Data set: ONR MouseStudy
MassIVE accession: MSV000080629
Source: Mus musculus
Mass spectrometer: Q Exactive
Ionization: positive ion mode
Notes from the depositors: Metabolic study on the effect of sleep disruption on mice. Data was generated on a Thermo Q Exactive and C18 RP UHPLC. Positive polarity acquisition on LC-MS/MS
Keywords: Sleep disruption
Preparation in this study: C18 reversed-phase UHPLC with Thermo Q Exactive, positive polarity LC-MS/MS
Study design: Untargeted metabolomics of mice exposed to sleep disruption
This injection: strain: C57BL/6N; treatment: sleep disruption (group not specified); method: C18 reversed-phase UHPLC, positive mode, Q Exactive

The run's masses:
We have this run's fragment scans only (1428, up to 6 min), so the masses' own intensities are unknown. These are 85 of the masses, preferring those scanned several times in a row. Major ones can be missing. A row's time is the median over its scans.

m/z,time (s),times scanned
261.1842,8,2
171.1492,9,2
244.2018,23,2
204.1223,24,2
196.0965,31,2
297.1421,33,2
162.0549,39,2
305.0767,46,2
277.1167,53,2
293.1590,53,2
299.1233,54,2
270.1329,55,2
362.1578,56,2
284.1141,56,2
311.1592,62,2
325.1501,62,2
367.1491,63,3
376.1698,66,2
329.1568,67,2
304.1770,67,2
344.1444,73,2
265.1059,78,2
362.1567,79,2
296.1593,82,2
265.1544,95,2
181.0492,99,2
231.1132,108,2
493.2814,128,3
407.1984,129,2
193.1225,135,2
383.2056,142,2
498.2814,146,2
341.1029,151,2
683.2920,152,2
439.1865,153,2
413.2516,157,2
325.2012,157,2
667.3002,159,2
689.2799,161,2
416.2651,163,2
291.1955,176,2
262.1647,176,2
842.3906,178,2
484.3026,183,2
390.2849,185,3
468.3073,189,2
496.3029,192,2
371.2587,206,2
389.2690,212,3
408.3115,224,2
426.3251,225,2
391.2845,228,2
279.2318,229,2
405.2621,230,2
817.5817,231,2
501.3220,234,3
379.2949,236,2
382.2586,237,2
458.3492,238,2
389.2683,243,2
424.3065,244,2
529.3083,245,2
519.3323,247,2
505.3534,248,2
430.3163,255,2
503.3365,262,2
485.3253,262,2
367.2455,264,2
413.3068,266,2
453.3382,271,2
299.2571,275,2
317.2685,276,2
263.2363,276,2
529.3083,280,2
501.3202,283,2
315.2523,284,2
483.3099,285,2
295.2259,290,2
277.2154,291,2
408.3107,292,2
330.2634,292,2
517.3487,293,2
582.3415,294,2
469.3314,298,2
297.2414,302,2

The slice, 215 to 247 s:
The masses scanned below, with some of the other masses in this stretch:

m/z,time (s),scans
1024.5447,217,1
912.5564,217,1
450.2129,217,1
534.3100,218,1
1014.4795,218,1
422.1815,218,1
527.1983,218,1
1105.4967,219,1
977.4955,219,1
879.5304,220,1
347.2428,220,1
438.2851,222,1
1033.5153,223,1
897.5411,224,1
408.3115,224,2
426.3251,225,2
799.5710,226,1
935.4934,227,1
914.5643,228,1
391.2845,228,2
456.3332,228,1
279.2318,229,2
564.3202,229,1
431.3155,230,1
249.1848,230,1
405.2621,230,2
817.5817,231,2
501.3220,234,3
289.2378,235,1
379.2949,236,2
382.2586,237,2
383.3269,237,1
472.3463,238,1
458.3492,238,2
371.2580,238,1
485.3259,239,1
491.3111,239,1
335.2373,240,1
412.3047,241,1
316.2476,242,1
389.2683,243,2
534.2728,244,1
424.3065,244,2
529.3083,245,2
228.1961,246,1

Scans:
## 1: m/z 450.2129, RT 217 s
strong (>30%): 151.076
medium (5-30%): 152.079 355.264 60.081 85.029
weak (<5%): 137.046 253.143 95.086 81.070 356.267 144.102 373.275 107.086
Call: Small ions: 85.029 C4H5O2+, 60.081 C3H10N+. Formula: undetermined. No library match.

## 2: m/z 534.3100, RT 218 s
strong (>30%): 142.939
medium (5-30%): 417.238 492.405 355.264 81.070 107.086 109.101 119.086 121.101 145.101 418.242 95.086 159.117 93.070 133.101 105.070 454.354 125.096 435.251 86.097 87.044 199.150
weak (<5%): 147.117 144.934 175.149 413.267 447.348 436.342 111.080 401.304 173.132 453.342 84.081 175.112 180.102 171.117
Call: Small ions: 145.101 C11H13+, 119.086 C9H11+, 109.101 C8H13+, 107.086 C8H11+, 81.070 C6H9+. Formula: undetermined. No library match.

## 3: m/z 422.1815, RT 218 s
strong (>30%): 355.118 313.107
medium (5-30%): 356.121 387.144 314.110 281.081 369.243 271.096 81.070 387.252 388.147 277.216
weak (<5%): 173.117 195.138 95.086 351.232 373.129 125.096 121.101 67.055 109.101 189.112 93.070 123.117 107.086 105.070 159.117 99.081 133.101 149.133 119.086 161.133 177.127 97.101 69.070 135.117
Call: Fragments: 387.144 C21H23O7+, 355.118 C20H19O6+, 313.107 C18H17O5+. C21H28NO8+; most likely C21H24O8 as [M+NH4]+. No structure assigned.

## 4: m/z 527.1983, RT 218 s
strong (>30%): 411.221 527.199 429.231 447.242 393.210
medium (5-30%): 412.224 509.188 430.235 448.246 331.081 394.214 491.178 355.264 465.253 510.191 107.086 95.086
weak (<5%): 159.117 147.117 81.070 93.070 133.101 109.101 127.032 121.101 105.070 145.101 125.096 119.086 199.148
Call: Mass differences fit H2O to 509.188, SO3 to 447.242. Small ions: 107.086 C8H11+, 95.086 C7H11+. Formula candidates: C23H35N4O6S2+, score 0.10. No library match.

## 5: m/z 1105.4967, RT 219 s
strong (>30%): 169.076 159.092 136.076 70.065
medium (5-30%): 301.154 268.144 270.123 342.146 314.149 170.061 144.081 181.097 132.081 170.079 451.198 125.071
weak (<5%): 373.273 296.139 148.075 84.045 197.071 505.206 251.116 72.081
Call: Small ions: 144.081 C10H10N+, 132.081 C9H10N+, 70.065 C4H8N+. Often a marker: 70.065 (proline immonium); isomers are possible. Formula: undetermined. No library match.

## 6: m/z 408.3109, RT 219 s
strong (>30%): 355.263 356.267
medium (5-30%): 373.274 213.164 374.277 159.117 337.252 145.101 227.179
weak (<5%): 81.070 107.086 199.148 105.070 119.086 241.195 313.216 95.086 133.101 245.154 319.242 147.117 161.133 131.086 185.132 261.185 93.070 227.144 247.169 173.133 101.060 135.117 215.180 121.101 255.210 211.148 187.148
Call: Mass differences fit H2O + NH3 to 373.274. Assigned ions: 373.274 C24H37O3+, 355.263 C24H35O2+, 213.164 C16H21+. Tentatively 7alpha-hydroxy-3-oxo-5beta-cholan-24-oate, CC(CCC(=O)O)C1CCC2C3C(O)CC4CC(=O)CCC4(C)C3CCC12C or a related isomer (C24H38O4, [M+NH4]+). Class: Steroids and steroid derivatives.

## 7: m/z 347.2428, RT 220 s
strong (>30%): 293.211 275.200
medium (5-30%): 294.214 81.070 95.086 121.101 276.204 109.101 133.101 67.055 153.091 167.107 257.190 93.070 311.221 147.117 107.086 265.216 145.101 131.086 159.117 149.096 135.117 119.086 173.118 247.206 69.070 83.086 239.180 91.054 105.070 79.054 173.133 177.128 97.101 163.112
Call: Mass differences fit 3 H2O to 293.211. Fragment formulas: 293.211 C18H29O3+, 275.200 C18H27O2+, 109.101 C8H13+, 95.086 C7H11+, 81.070 C6H9+, 67.055 C5H7+. C18H35O6+; most likely C18H34O6 as [M+H]+. No structure assigned.

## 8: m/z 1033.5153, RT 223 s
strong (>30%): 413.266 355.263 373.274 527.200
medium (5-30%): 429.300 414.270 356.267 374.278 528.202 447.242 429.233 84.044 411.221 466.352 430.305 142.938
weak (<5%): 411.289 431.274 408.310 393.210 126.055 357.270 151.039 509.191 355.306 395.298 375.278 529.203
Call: Best ion formula, uncertain: C50H81O22+. A better scan would help confirm this.

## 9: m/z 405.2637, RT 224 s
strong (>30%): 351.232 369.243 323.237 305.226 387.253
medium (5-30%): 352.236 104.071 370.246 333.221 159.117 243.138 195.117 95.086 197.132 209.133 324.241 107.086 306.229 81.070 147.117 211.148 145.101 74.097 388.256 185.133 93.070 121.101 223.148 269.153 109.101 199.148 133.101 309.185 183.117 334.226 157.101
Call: Mass differences fit H2O to 387.253, 2 H2O to 369.243, 3 H2O to 351.232. Assigned ions: 369.243 C24H33O3+, 351.232 C24H31O2+. Likely 3a-7,12-diketo-cholanic-acid, CC(CCC(=O)O)C1CCC2C3C(=O)CC4CC(O)CCC4(C)C3CC(=O)C12C or a close isomer (C24H36O5, [M+H]+).
Ranked candidates for C24H36O5 [M+H]+: 3a-7,12-diketo-cholanic-acid, CC(CCC(=O)O)C1CCC2C3C(=O)CC4CC(O)CCC4(C)C3CC(=O)C12C 0.46; CC(CCC(=O)O)C1CC(=O)C2=C3CCC4CC(O)CCC4(C)C3CC(O)C21C 0.05; CC12CCC(O)CC1CC(=O)C1(C)C2CC(=O)C2(C)C(CCCC(=O)O)CCC21 0.05; 3alpha-Hydroxy-11,12-dioxo-5beta-cholan-24-oic Acid, CC(CCC(=O)O)C1CCC2C3CCC4CC(O)CCC4(C)C3C(=O)C(=O)C12C 0.04; 2beta,3beta-Dihydroxy-6-oxo-5alpha-chol-7-en-24-oic acid, CC(CCC(=O)O)C1CCC2C3=CC(=O)C4CC(O)C(O)CC4(C)C3CCC21C 0.03; not listed 0.37

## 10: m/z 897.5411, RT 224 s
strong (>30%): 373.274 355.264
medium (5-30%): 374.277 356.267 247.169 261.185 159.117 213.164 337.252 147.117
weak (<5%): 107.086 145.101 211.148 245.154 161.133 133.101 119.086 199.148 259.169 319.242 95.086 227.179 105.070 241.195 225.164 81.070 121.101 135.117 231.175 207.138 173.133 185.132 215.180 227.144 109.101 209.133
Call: Best ion formula, uncertain: C48H78N2NaO12+. This ion alone may not settle the call.

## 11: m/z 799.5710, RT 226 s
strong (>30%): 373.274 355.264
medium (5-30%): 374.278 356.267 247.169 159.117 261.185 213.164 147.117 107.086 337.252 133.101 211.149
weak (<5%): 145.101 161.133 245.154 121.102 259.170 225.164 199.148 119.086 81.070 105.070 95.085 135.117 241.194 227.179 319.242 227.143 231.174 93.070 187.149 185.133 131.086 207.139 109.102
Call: The ion is C48H79O9+. This ion alone may not settle the call.

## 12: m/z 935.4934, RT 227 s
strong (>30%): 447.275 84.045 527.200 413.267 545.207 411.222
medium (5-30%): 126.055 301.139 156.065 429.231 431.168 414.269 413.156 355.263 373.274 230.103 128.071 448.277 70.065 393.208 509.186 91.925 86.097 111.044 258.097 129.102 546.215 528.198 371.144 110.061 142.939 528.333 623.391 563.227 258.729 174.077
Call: Small ions: 86.097 C5H12N+, 84.045 C4H6NO+, 70.065 C4H8N+. Often a marker: 84.045 (glutamate or glutamine fragment); isomers are possible. Formula: undetermined. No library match.

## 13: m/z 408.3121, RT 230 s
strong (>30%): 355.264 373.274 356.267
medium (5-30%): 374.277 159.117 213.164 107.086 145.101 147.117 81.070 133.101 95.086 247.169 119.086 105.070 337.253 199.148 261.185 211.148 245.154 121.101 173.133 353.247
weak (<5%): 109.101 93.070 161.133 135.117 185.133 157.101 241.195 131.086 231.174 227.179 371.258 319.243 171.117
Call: Mass differences fit H2O + NH3 to 373.274. Assigned product ions: 373.274 C24H37O3+, 355.264 C24H35O2+, 159.117 C12H15+. Tentatively 7alpha-hydroxy-3-oxo-5beta-cholan-24-oate, CC(CCC(=O)O)C1CCC2C3C(O)CC4CC(=O)CCC4(C)C3CCC12C or a related isomer (C24H38O4, [M+NH4]+).

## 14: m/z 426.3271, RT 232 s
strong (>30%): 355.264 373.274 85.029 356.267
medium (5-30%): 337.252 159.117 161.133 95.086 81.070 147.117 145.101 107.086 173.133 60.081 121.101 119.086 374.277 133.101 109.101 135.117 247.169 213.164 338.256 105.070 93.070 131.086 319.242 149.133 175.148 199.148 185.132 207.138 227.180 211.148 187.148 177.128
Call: Small ions: 161.133 C12H17+, 159.117 C12H15+, 95.086 C7H11+, 85.029 C4H5O2+, 81.070 C6H9+. Often a marker: 85.029 (the acylcarnitine marker); isomers are possible. Formula: undetermined. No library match.

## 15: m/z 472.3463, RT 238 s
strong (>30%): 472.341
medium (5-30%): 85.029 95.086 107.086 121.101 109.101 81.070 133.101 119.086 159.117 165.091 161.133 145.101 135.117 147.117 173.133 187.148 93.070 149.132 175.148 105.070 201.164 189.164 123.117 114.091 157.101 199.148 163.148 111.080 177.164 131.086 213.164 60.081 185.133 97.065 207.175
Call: Small ions: 109.101 C8H13+, 107.086 C8H11+, 95.086 C7H11+, 85.029 C4H5O2+, 81.070 C6H9+. Often a marker: 85.029 (the acylcarnitine marker); isomers are possible. Formula candidates: C26H50NO4S+, score 0.40. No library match.

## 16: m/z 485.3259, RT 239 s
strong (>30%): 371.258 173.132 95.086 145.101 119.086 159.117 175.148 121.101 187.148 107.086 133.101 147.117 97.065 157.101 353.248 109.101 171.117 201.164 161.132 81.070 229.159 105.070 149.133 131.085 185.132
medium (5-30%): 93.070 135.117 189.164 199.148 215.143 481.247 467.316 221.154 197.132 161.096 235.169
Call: The ion is C30H45O5+.

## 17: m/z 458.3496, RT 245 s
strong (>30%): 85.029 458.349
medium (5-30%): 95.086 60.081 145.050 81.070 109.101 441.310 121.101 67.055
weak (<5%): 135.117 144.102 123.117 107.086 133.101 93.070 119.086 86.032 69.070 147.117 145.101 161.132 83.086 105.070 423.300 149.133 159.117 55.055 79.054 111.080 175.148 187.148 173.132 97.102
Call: Assigned ions: 145.050 C6H9O4+, 109.101 C8H13+, 95.086 C7H11+, 85.029 C4H5O2+, 81.070 C6H9+, 60.081 C3H10N+. Lipid: CAR 18:1;O2 (C25H47NO6, [M+H]+).

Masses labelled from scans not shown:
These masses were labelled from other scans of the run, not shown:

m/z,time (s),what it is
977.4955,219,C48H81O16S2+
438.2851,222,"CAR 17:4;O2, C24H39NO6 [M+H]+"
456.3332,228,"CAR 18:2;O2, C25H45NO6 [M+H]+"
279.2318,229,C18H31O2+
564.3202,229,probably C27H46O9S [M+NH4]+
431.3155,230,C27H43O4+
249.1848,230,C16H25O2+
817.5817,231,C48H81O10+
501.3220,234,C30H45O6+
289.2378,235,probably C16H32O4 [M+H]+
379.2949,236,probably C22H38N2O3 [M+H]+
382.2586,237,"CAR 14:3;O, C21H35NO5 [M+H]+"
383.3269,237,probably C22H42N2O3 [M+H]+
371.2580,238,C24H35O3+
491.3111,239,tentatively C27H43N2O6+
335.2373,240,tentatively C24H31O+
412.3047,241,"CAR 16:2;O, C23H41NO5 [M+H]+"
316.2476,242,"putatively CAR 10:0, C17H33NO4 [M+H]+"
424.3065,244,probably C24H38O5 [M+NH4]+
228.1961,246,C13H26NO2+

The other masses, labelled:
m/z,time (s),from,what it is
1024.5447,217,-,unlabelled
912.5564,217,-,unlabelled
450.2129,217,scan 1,unlabelled
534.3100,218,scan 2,unlabelled
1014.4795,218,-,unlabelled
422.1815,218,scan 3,probably C21H24O8 [M+NH4]+
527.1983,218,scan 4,unlabelled
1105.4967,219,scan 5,unlabelled
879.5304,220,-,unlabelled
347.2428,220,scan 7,probably C18H34O6 [M+H]+
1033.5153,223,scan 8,tentatively C50H81O22+
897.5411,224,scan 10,tentatively C48H78N2NaO12+
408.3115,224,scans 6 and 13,"tentatively 7alpha-hydroxy-3-oxo-5beta-cholan-24-oate or an isomer, C24H38O4 [M+NH4]+"
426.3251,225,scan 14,unlabelled
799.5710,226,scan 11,probably C48H79O9+
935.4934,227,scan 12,unlabelled
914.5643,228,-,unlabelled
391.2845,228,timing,probably [M+H]+ of the molecule that gives 408.3115 (tentatively 7alpha-hydroxy-3-oxo-5beta-cholan-24-oate or an isomer)
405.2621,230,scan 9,"likely 3a-7,12-diketo-cholanic-acid or an isomer, C24H36O5 [M+H]+"
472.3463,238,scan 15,unlabelled
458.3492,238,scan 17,"CAR 18:1;O2, C25H47NO6 [M+H]+"
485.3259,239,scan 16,C30H45O5+
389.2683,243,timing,probably [M+H-H2O]+ of the molecule that gives 424.3065 (C24H38O5)
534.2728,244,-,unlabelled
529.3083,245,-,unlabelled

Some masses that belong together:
- At 224 s, 2 masses probably come from one molecule, tentatively 7alpha-hydroxy-3-oxo-5beta-cholan-24-oate or an isomer (C24H38O4): 408.3115 [M+NH4]+ and 391.2845 [M+H]+.
- At 244 s, 2 masses probably come from one molecule, C24H38O5: 424.3065 [M+NH4]+ and 389.2683 [M+H-H2O]+.